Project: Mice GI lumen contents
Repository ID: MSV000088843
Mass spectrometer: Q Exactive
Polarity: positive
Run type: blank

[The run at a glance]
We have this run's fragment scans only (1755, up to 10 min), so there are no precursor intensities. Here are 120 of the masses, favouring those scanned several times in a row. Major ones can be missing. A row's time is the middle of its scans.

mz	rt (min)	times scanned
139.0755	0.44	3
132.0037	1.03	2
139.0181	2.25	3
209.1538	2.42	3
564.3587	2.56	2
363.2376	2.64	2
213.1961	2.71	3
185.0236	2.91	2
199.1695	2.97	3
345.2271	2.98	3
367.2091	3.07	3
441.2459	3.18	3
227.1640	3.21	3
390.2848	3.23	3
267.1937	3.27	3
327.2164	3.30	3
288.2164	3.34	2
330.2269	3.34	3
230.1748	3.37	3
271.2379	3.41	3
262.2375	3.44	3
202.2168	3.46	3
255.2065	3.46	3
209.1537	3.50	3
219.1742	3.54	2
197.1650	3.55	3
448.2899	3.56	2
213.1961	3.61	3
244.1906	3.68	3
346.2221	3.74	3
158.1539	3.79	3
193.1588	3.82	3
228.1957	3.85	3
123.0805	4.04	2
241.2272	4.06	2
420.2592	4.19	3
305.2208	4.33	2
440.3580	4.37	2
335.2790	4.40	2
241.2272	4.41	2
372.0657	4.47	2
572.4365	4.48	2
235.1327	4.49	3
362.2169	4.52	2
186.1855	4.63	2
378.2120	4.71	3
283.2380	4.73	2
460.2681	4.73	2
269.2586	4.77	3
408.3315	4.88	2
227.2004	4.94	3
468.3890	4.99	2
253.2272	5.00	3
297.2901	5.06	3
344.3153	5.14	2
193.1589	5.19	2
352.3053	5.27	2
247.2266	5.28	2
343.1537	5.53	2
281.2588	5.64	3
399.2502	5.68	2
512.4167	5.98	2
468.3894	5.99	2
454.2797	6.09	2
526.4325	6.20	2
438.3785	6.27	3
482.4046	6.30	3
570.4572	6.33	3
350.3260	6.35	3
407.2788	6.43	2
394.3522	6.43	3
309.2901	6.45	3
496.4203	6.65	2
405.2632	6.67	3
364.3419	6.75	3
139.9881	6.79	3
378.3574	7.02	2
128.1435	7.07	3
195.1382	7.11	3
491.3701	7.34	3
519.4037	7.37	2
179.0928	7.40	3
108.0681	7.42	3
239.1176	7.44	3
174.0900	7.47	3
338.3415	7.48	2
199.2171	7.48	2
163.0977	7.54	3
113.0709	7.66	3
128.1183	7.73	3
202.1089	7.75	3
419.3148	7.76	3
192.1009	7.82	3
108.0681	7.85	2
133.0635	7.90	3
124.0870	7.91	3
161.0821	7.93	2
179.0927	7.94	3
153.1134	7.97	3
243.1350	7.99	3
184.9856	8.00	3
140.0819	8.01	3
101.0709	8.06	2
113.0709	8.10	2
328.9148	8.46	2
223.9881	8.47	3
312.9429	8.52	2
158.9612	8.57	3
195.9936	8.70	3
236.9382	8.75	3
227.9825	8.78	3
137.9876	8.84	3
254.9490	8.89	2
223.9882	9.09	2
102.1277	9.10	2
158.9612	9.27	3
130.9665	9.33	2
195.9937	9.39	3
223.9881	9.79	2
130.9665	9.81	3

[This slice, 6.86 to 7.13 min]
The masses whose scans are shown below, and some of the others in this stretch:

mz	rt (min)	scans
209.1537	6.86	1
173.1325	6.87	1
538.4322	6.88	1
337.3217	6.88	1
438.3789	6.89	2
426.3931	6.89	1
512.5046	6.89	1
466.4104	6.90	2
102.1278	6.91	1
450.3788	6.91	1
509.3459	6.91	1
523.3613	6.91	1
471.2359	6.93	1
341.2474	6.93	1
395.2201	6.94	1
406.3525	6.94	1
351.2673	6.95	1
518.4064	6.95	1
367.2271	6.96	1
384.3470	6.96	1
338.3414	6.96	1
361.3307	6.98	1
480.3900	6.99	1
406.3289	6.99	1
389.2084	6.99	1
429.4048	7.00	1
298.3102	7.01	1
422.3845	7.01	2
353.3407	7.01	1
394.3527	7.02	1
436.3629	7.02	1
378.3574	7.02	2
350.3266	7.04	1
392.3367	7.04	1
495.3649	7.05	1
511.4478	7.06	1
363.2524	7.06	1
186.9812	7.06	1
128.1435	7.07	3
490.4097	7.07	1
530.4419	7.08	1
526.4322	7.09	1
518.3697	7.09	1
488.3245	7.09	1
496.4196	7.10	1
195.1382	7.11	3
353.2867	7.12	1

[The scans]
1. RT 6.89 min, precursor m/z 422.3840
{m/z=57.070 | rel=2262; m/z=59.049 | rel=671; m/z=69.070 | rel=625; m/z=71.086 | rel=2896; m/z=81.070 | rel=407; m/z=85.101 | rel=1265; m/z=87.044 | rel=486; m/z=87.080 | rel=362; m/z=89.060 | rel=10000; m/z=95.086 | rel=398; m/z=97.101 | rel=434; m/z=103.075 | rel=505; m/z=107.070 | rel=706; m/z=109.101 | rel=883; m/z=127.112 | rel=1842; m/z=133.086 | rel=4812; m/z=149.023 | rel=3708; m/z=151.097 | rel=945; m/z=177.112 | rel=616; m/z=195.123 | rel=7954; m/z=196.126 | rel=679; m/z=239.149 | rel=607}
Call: Ion formula probably C23H52NO5+.
Peaks:
195.123 C8H19O5+
151.097 C6H15O4+
127.112 C8H15O+
109.101 C8H13+
107.070 C4H11O3+
103.075 C5H11O2+
97.101 C7H13+
87.044 C4H7O2+
85.101 C6H13+
81.070 C6H9+
71.086 C5H11+
69.070 C5H9+
59.049 C3H7O+
57.070 C4H9+

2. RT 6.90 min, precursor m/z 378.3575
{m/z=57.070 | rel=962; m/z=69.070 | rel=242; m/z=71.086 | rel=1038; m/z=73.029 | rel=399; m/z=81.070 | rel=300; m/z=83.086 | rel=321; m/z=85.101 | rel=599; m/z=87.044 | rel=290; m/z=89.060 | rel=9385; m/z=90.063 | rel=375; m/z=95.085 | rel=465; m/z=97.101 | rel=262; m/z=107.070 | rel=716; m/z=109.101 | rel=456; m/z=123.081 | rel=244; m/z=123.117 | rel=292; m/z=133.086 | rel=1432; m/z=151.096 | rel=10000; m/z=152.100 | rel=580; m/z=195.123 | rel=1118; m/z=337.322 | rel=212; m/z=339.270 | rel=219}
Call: [M+NH4]+ of C21H44O4; a weak lead is 2-[2-(2-pentadecoxyethoxy)ethoxy]ethanol, CCCCCCCCCCCCCCCOCCOCCOCCO or something close to it. Class: Organooxygen compounds.
Peaks:
151.096 C6H15O4+
109.101 C8H13+
107.070 C4H11O3+
95.085 C7H11+
85.101 C6H13+
71.086 C5H11+
57.070 C4H9+

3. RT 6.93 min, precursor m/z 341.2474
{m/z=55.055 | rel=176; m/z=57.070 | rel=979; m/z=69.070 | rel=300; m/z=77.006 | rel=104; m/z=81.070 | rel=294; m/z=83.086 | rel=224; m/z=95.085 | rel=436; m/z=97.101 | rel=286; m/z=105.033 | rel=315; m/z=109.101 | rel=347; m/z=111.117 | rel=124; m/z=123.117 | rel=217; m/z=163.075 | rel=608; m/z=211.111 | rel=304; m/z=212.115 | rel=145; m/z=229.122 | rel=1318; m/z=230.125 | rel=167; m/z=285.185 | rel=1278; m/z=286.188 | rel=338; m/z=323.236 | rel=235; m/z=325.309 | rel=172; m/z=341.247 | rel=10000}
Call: The ion is C23H33O2+.
Peaks:
341.247 C23H33O2+ (precursor)
323.236 C23H31O+ (H2O lost)
285.185 C19H25O2+ (C4H8 lost)
229.122 C15H17O2+
211.111 C15H15O+
163.075 C10H11O2+
111.117 C8H15+
109.101 C8H13+
105.033 C7H5O+
97.101 C7H13+
95.085 C7H11+
83.086 C6H11+
81.070 C6H9+
69.070 C5H9+
57.070 C4H9+
55.055 C4H7+

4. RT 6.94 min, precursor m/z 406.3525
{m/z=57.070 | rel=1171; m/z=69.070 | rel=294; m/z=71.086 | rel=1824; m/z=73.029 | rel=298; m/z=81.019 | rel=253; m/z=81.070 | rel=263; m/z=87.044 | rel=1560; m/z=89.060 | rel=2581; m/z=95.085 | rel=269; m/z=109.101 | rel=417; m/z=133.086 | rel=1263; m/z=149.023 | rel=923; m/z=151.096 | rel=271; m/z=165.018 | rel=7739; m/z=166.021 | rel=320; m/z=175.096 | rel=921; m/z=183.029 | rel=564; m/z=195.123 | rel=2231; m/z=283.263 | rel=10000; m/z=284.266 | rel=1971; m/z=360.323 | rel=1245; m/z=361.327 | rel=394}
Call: Ion formula probably C22H48NO5+. Another ion of the same compound would help confirm this.

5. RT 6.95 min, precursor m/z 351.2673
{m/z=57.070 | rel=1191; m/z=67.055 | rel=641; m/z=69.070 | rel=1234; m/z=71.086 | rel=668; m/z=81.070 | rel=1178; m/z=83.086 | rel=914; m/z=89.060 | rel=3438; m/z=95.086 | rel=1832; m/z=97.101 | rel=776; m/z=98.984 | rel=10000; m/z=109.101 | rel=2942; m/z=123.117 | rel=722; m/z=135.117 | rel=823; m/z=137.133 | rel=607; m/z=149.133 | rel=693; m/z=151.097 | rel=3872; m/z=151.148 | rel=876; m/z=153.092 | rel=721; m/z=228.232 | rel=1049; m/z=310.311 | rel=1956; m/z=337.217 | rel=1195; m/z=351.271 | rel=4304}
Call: Small ions: 151.148 C11H19+, 151.097 C6H15O4+, 149.133 C11H17+, 137.133 C10H17+, 135.117 C10H15+, 109.101 C8H13+, 97.101 C7H13+, 95.086 C7H11+, 89.060 C4H9O2+, 83.086 C6H11+, 81.070 C6H9+, 71.086 C5H11+, 69.070 C5H9+, 67.055 C5H7+, 57.070 C4H9+. Possible markers: 89.060 (polyethylene glycol unit).

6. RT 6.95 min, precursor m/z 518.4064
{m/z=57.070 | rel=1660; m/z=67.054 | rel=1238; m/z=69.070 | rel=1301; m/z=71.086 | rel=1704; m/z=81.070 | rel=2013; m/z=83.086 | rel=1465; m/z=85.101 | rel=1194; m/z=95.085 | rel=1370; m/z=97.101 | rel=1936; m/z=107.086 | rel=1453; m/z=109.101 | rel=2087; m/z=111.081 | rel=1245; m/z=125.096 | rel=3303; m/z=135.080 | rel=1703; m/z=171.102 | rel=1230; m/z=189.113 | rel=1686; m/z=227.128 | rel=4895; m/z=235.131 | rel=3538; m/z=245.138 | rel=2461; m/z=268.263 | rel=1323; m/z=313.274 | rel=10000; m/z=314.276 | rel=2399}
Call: Ion formula probably C28H56NO7+.
Peaks:
313.274 C19H37O3+
268.263 C17H34NO+
245.138 C12H21O5+
227.128 C12H19O4+
189.113 C9H17O4+
171.102 C9H15O3+
135.080 C9H11O+
125.096 C8H13O+
111.081 C7H11O+
109.101 C8H13+
107.086 C8H11+
97.101 C7H13+
95.085 C7H11+
85.101 C6H13+
83.086 C6H11+
81.070 C6H9+
71.086 C5H11+
69.070 C5H9+
67.054 C5H7+
57.070 C4H9+

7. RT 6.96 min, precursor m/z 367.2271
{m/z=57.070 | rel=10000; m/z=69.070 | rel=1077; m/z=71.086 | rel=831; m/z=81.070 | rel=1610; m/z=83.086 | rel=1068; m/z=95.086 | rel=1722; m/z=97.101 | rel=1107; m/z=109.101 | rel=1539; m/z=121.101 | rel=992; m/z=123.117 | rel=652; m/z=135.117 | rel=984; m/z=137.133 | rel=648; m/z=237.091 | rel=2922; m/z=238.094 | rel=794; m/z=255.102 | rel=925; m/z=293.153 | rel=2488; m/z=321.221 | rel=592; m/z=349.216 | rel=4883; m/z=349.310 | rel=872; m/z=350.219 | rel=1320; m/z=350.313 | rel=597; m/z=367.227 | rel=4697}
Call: Formula only (level 4): ion C24H31O3+; adduct uncertain.
Peaks:
367.227 C24H31O3+ (precursor)
349.216 C24H29O2+ (H2O lost)
321.221 C23H29O+ (CH2O2 lost)
293.153 C20H21O2+ (C4H10O lost)
255.102 C16H15O3+
237.091 C16H13O2+
137.133 C10H17+
135.117 C10H15+
109.101 C8H13+
97.101 C7H13+
95.086 C7H11+
83.086 C6H11+
81.070 C6H9+
71.086 C5H11+
69.070 C5H9+
57.070 C4H9+

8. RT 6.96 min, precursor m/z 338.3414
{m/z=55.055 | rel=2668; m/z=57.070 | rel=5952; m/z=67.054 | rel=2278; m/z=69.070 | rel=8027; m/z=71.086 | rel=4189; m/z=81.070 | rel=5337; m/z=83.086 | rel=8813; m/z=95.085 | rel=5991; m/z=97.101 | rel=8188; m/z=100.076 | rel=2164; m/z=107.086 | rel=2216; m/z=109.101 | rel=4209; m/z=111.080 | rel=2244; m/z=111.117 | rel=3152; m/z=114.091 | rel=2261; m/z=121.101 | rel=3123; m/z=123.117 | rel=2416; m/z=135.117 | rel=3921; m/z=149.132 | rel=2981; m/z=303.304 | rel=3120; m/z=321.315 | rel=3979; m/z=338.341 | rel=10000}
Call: The ion is C22H44NO+. Class: Fatty Acyls.
Peaks:
338.341 C22H44NO+ (precursor)
321.315 C22H41O+ (NH3 lost)
303.304 C22H39+ (H2O + NH3 lost)
149.132 C11H17+
135.117 C10H15+
114.091 C6H12NO+
111.117 C8H15+
111.080 C7H11O+
109.101 C8H13+
107.086 C8H11+
100.076 C5H10NO+
97.101 C7H13+
95.085 C7H11+
83.086 C6H11+
81.070 C6H9+
71.086 C5H11+
69.070 C5H9+
67.054 C5H7+
57.070 C4H9+
55.055 C4H7+

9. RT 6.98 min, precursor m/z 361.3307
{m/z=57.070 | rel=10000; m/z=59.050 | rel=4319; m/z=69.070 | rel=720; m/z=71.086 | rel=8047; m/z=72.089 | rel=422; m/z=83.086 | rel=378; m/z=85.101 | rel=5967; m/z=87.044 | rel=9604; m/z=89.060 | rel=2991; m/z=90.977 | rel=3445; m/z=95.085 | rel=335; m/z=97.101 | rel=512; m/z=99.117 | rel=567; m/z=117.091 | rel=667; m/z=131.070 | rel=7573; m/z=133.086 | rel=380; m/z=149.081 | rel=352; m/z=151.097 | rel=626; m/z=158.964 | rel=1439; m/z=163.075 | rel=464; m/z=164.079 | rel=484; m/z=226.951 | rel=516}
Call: Elutes with scan 2, and together they fit one molecule, C21H44O4, as [M+NH4]+ there and [M+H]+ here. The ion is then C21H45O4+.
Peaks:
151.097 C6H15O4+
131.070 C6H11O3+
117.091 C6H13O2+
99.117 C7H15+
97.101 C7H13+
87.044 C4H7O2+
85.101 C6H13+
71.086 C5H11+
69.070 C5H9+
59.050 C3H7O+
57.070 C4H9+

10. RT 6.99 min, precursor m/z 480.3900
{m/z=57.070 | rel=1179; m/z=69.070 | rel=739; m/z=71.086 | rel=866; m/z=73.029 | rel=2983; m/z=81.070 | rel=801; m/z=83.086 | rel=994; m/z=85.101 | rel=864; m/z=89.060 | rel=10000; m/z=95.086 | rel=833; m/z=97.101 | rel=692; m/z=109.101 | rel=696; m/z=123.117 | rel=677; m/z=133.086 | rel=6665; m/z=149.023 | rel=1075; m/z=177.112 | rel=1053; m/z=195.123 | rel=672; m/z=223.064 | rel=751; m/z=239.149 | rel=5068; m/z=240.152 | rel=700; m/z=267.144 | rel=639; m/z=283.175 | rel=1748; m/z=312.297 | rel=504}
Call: Tentative formulas, best first: C25H54NO7+ 0.55. Top candidate: [M+NH4]+ of C25H50O7. Assuming C25H54NO7+: peaks explained: 283.175 C12H27O7+, 267.144 C11H23O7+, 239.149 C10H23O6+, 195.123 C8H19O5+, 109.101 C8H13+, 97.101 C7H13+, 95.086 C7H11+, 85.101 C6H13+, 83.086 C6H11+, 81.070 C6H9+, 73.029 C3H5O2+, 71.086 C5H11+, 69.070 C5H9+, 57.070 C4H9+.

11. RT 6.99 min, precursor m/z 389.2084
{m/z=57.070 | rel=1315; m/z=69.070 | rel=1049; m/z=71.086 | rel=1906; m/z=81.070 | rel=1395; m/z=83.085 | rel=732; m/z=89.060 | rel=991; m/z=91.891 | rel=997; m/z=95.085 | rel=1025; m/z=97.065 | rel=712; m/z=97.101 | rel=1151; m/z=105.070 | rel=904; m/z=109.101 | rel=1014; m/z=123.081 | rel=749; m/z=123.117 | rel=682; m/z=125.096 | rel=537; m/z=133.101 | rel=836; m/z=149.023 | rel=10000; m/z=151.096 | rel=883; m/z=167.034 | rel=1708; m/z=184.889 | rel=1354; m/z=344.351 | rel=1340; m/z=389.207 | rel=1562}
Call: Tentative formulas, best first: C19H34O6P+ 0.20. Small ions: 151.096 C6H15O4+, 133.101 C10H13+, 125.096 C8H13O+, 123.081 C8H11O+, 109.101 C8H13+, 105.070 C8H9+, 97.101 C7H13+, 97.065 C6H9O+, 95.085 C7H11+, 89.060 C4H9O2+, 83.085 C6H11+, 81.070 C6H9+, 71.086 C5H11+, 69.070 C5H9+, 57.070 C4H9+.

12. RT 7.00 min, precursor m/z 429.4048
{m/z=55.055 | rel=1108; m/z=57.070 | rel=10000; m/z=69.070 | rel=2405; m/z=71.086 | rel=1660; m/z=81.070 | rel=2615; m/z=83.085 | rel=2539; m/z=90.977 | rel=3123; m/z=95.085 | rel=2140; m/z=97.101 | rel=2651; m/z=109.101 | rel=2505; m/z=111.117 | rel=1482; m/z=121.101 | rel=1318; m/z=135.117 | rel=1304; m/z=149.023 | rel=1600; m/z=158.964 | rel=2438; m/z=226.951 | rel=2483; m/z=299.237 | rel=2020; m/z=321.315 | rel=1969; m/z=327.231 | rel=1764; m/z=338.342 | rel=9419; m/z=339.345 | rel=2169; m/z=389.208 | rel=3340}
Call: Mass differences fit C3H9NO2 to 338.342. Small ions: 135.117 C10H15+, 111.117 C8H15+, 109.101 C8H13+, 97.101 C7H13+, 95.085 C7H11+, 83.085 C6H11+, 81.070 C6H9+, 71.086 C5H11+, 69.070 C5H9+, 57.070 C4H9+, 55.055 C4H7+.

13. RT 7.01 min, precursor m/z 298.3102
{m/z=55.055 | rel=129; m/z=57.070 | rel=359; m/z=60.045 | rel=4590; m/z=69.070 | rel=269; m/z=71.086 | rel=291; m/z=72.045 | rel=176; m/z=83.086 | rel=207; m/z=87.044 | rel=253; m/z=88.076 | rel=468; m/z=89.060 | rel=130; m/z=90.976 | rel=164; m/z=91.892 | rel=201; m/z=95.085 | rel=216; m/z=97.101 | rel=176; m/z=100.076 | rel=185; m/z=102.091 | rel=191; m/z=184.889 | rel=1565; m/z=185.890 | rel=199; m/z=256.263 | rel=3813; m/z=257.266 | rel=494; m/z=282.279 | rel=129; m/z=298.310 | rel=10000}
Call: The ion is C19H40NO+.
Structure candidates for C19H39NO [M+H]+, most likely first:
N-heptadecan-2-ylacetamide, CCCCCCCCCCCCCCCC(C)NC(C)=O 0.22
N-heptadecylacetamide, CCCCCCCCCCCCCCCCCNC(C)=O 0.06
none of these 0.72
Peaks:
298.310 C19H40NO+ (precursor)
256.263 C16H34NO+ (C3H6 lost)
102.091 C5H12NO+
100.076 C5H10NO+
95.085 C7H11+
88.076 C4H10NO+
83.086 C6H11+
71.086 C5H11+
69.070 C5H9+
60.045 C2H6NO+
57.070 C4H9+

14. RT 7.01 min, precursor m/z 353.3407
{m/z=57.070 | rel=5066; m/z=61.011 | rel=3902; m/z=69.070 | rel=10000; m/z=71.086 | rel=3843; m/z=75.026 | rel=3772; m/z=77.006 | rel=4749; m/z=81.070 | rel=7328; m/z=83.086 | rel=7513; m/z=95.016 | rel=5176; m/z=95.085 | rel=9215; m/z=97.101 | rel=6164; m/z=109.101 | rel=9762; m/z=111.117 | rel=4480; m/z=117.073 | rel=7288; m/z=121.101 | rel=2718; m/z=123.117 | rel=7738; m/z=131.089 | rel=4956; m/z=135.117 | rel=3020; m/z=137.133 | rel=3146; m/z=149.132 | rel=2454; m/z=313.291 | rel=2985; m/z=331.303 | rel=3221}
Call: C23H45O2+; most likely C23H44O2 as [M+H]+. No structure assigned.
Peaks:
149.132 C11H17+
137.133 C10H17+
135.117 C10H15+
111.117 C8H15+
109.101 C8H13+
97.101 C7H13+
95.085 C7H11+
83.086 C6H11+
81.070 C6H9+
71.086 C5H11+
69.070 C5H9+
57.070 C4H9+

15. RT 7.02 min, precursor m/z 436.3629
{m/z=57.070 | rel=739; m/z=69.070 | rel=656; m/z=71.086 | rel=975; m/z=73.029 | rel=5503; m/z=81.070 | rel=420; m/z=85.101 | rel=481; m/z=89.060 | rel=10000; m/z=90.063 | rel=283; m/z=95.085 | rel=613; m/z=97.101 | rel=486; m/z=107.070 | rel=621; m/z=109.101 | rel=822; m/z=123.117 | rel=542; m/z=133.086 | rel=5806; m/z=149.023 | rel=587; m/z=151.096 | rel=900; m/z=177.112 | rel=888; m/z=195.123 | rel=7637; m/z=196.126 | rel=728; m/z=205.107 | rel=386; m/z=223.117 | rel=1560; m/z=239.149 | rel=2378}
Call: C23H50NO6+; most likely C23H46O6 as [M+NH4]+. No structure assigned. Class: Carboxylic acids and derivatives.
Structure candidates for C23H46O6 [M+NH4]+, most likely first:
CCCCCCCCCCCCCCOCCOCCOCCOCCOC=O (in silico) 0.21
none of these 0.79
Peaks:
239.149 C10H23O6+
223.117 C9H19O6+
195.123 C8H19O5+
151.096 C6H15O4+
109.101 C8H13+
107.070 C4H11O3+
97.101 C7H13+
95.085 C7H11+
85.101 C6H13+
81.070 C6H9+
73.029 C3H5O2+
71.086 C5H11+
69.070 C5H9+
57.070 C4H9+

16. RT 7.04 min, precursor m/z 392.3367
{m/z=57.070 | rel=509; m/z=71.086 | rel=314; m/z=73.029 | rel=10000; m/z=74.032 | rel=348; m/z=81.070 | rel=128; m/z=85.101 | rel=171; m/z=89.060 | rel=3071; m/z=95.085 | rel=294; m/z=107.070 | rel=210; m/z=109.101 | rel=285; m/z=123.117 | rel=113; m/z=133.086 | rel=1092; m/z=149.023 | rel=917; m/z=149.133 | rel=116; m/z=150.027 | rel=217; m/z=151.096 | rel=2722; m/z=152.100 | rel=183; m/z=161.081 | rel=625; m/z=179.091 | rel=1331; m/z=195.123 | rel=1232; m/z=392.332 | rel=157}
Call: Tentative formulas, best first: C21H46NO5+ 0.81. Top candidate: [M+NH4]+ of C21H42O5. Assuming C21H46NO5+: fragment formulas: 195.123 C8H19O5+, 179.091 C7H15O5+, 161.081 C7H13O4+, 151.096 C6H15O4+, 73.029 C3H5O2+, 57.070 C4H9+.

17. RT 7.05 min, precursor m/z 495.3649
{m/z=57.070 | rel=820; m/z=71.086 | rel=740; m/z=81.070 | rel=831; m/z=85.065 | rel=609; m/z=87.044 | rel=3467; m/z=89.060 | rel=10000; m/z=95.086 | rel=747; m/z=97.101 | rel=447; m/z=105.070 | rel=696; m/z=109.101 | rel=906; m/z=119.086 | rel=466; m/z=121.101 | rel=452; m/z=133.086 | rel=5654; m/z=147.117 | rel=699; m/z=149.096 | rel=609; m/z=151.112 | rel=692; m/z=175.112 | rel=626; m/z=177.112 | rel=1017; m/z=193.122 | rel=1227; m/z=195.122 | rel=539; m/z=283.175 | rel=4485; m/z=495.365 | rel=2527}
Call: Ion formula probably C27H52NaO6+.
Peaks:
495.365 C27H52NaO6+ (precursor)
195.122 C8H19O5+
193.122 C12H17O2+
175.112 C12H15O+
151.112 C10H15O+
149.096 C10H13O+
147.117 C11H15+
119.086 C9H11+
109.101 C8H13+
105.070 C8H9+
97.101 C7H13+
95.086 C7H11+
87.044 C4H7O2+
85.065 C5H9O+
81.070 C6H9+
71.086 C5H11+
57.070 C4H9+

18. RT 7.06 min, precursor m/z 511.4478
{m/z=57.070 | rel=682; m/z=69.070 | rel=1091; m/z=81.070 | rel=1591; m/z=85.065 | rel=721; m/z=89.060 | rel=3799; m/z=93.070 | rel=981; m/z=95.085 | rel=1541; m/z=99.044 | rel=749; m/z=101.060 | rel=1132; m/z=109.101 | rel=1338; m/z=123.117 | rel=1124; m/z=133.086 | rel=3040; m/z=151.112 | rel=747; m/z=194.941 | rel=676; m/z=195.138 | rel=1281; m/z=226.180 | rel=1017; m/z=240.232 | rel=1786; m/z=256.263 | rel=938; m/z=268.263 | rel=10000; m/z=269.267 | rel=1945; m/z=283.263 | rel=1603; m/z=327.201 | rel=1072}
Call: Small ions: 151.112 C10H15O+, 133.086 C6H13O3+, 109.101 C8H13+, 101.060 C5H9O2+, 99.044 C5H7O2+, 95.085 C7H11+, 93.070 C7H9+, 89.060 C4H9O2+, 85.065 C5H9O+, 81.070 C6H9+, 69.070 C5H9+, 57.070 C4H9+. Possible markers: 133.086 (polyethylene glycol unit), 89.060 (polyethylene glycol unit).

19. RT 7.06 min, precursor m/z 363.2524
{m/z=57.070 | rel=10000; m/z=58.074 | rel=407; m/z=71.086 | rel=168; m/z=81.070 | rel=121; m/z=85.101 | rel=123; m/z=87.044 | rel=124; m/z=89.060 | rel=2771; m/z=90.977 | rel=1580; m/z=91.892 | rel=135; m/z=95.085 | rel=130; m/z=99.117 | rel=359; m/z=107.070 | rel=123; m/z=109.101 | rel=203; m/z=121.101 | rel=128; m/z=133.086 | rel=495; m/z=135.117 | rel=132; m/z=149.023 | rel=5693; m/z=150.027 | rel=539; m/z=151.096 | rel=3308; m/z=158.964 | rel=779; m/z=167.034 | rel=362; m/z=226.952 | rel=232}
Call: C22H35O4+; most likely C22H34O4 as [M+H]+. No structure assigned. Class: Benzene and substituted derivatives.
Structure candidates for C22H34O4 [M+H]+, most likely first:
Diisoheptyl phthalate, CC(C)CCCCOC(=O)c1ccccc1C(=O)OCCCCC(C)C 0.25
Diheptyl phthalate, CCCCCCCOC(=O)c1ccccc1C(=O)OCCCCCCC 0.10
bis(2-ethylpentyl) benzene-1,2-dicarboxylate, CCCC(CC)COC(=O)c1ccccc1C(=O)OCC(CC)CCC 0.03
bis(2,4-dimethylpentan-3-yl) benzene-1,2-dicarboxylate, CC(C)C(OC(=O)c1ccccc1C(=O)OC(C(C)C)C(C)C)C(C)C 0.03
bis(3-ethylpentan-3-yl) benzene-1,2-dicarboxylate, CCC(CC)(CC)OC(=O)c1ccccc1C(=O)OC(CC)(CC)CC 0.03
none of these 0.56
Peaks:
151.096 C6H15O4+
149.023 C8H5O3+
57.070 C4H9+

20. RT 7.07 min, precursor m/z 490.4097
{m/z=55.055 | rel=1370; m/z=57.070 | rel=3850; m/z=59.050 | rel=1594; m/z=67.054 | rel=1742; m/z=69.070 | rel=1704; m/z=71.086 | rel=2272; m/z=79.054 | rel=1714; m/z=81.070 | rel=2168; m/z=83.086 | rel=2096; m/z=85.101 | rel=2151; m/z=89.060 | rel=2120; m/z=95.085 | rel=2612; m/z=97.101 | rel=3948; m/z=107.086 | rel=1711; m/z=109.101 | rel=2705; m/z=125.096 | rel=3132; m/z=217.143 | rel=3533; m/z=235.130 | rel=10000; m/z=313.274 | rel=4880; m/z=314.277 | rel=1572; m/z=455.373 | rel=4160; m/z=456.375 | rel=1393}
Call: The ion is C27H56NO6+. Class: Glycerolipids.
Peaks:
455.373 C27H51O5+ (H2O + NH3 lost)
313.274 C19H37O3+
217.143 C11H21O4+
125.096 C8H13O+
109.101 C8H13+
107.086 C8H11+
97.101 C7H13+
95.085 C7H11+
85.101 C6H13+
83.086 C6H11+
81.070 C6H9+
79.054 C6H7+
71.086 C5H11+
69.070 C5H9+
67.054 C5H7+
59.050 C3H7O+
57.070 C4H9+
55.055 C4H7+

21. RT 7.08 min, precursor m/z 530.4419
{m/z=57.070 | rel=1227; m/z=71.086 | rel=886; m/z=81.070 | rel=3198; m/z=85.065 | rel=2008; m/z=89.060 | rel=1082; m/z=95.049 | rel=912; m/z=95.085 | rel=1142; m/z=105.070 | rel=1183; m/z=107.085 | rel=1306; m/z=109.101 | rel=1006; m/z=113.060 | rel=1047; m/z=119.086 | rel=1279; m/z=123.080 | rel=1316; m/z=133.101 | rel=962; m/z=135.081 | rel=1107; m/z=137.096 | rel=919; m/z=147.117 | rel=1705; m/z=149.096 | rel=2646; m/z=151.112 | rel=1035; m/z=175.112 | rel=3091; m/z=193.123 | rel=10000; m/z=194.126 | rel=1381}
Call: C30H60NO6+; most likely C30H56O6 as [M+NH4]+. No structure assigned.
Peaks:
193.123 C12H17O2+
175.112 C12H15O+
151.112 C10H15O+
149.096 C10H13O+
147.117 C11H15+
137.096 C9H13O+
135.081 C9H11O+
133.101 C10H13+
123.080 C8H11O+
119.086 C9H11+
113.060 C6H9O2+
109.101 C8H13+
107.085 C8H11+
105.070 C8H9+
95.085 C7H11+
95.049 C6H7O+
85.065 C5H9O+
81.070 C6H9+
71.086 C5H11+
57.070 C4H9+

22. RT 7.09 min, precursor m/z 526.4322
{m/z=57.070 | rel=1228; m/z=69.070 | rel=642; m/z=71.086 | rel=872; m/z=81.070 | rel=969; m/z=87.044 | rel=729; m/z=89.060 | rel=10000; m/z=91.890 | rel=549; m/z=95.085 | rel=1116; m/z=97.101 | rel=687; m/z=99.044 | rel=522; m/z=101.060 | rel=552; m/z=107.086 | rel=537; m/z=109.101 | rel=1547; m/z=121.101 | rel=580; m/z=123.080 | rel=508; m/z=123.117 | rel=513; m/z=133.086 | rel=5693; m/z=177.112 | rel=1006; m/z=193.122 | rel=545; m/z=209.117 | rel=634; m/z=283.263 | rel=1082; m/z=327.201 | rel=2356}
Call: C27H60NO8+; most likely C27H56O8 as [M+NH4]+. No structure assigned.
Structure candidates for C27H56O8 [M+NH4]+, most likely first:
CCCCCCCCCCCCCOCCOCCOCCOCCOCCOCCOCCO 0.31
CC(C)CCCCCCCCCCOCCOCCOCCOCCOCCOCCOCCO 0.06
none of these 0.63
Peaks:
327.201 C14H31O8+
283.263 C18H35O2+
209.117 C12H17O3+
193.122 C12H17O2+
123.080 C8H11O+
109.101 C8H13+
107.086 C8H11+
101.060 C5H9O2+
99.044 C5H7O2+
97.101 C7H13+
95.085 C7H11+
87.044 C4H7O2+
81.070 C6H9+
71.086 C5H11+
69.070 C5H9+
57.070 C4H9+

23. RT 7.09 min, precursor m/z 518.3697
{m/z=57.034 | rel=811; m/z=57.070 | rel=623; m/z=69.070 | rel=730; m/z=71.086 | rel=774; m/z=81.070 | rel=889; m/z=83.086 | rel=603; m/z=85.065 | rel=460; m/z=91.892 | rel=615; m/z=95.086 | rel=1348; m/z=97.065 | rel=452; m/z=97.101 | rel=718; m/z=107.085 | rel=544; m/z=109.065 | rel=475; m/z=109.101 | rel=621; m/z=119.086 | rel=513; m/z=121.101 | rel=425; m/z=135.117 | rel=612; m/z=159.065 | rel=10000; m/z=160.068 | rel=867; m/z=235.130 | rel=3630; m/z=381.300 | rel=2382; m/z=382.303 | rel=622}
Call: Small ions: 159.065 C7H11O4+, 135.117 C10H15+, 119.086 C9H11+, 109.101 C8H13+, 107.085 C8H11+, 97.101 C7H13+, 95.086 C7H11+, 83.086 C6H11+, 81.070 C6H9+, 71.086 C5H11+, 69.070 C5H9+, 57.070 C4H9+, 57.034 C3H5O+.

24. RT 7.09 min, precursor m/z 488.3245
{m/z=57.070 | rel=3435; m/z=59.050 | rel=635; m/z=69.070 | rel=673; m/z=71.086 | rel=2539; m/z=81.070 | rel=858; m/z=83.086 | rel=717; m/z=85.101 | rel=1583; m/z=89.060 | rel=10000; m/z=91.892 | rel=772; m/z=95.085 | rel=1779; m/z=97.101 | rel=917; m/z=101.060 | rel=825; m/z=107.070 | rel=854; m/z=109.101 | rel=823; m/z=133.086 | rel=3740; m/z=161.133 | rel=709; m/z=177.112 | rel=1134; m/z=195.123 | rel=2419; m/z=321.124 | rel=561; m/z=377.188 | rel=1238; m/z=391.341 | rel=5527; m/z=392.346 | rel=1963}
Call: [M+NH4]+ of C22H46O8S; a weak lead is CCCCCCCCCCCCCCOCCOCCOCCOCCOS(=O)(=O)O or something close to it. Class: Organic sulfuric acids and derivatives.
Peaks:
391.341 C22H47O5+ (H3NO3S lost)
195.123 C8H19O5+
177.112 C8H17O4+
161.133 C12H17+
133.086 C6H13O3+
109.101 C8H13+
107.070 C4H11O3+
101.060 C5H9O2+
97.101 C7H13+
95.085 C7H11+
89.060 C4H9O2+
85.101 C6H13+
83.086 C6H11+
81.070 C6H9+
71.086 C5H11+
69.070 C5H9+
59.050 C3H7O+
57.070 C4H9+

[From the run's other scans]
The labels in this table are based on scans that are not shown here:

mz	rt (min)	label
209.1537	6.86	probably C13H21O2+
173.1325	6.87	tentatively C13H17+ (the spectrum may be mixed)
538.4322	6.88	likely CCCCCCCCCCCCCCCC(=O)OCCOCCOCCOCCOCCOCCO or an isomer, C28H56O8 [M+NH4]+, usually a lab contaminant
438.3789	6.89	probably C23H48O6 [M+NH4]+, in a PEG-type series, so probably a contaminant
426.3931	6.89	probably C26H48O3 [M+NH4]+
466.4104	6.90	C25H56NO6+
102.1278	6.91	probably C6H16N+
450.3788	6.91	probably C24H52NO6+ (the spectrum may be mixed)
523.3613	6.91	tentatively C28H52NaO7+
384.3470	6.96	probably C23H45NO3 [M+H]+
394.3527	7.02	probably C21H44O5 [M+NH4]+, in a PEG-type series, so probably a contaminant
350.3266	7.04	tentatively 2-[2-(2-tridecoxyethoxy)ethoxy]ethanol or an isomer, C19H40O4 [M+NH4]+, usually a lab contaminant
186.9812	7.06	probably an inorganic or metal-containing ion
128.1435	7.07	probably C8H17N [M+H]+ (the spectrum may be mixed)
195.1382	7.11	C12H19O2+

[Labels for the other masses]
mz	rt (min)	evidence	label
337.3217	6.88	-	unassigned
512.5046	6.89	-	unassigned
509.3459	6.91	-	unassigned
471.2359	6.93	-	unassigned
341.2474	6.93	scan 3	C23H33O2+
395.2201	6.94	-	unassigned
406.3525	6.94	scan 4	tentatively C22H48NO5+
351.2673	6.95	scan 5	unassigned
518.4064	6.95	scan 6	tentatively C28H56NO7+
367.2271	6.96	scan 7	C24H31O3+
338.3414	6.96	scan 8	C22H44NO+
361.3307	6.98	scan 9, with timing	probably [M+H]+ of the molecule that gives 378.3574 (tentatively 2-[2-(2-pentadecoxyethoxy)ethoxy]ethanol or an isomer), usually a lab contaminant
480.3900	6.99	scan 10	unassigned
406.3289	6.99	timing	probably [M+Na]+ of the molecule that gives 384.3470 (C23H45NO3)
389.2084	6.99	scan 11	unassigned
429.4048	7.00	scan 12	unassigned
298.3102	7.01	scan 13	C19H40NO+
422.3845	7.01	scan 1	tentatively C23H52NO5+
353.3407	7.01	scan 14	probably C23H44O2 [M+H]+
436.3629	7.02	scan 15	probably C23H46O6 [M+NH4]+
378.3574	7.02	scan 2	tentatively 2-[2-(2-pentadecoxyethoxy)ethoxy]ethanol or an isomer, C21H44O4 [M+NH4]+, usually a lab contaminant
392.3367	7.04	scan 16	unassigned
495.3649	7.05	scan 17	tentatively C27H52NaO6+
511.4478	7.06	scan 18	unassigned
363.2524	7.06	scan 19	probably C22H34O4 [M+H]+
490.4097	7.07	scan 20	C27H56NO6+
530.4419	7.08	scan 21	probably C30H56O6 [M+NH4]+
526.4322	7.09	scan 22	probably C27H56O8 [M+NH4]+, in a PEG-type series, so probably a contaminant
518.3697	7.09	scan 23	unassigned
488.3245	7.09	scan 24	tentatively CCCCCCCCCCCCCCOCCOCCOCCOCCOS(=O)(=O)O or an isomer, C22H46O8S [M+NH4]+, usually a lab contaminant
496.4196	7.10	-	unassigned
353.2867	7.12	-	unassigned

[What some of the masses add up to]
- At 6.96 min, 2 masses probably come from one molecule, C23H45NO3: 384.3470 [M+H]+ and 406.3289 [M+Na]+.
- At 7.02 min, 2 masses probably come from one molecule, tentatively 2-[2-(2-pentadecoxyethoxy)ethoxy]ethanol or an isomer (C21H44O4), usually a lab contaminant: 378.3574 [M+NH4]+ and 361.3307 [M+H]+.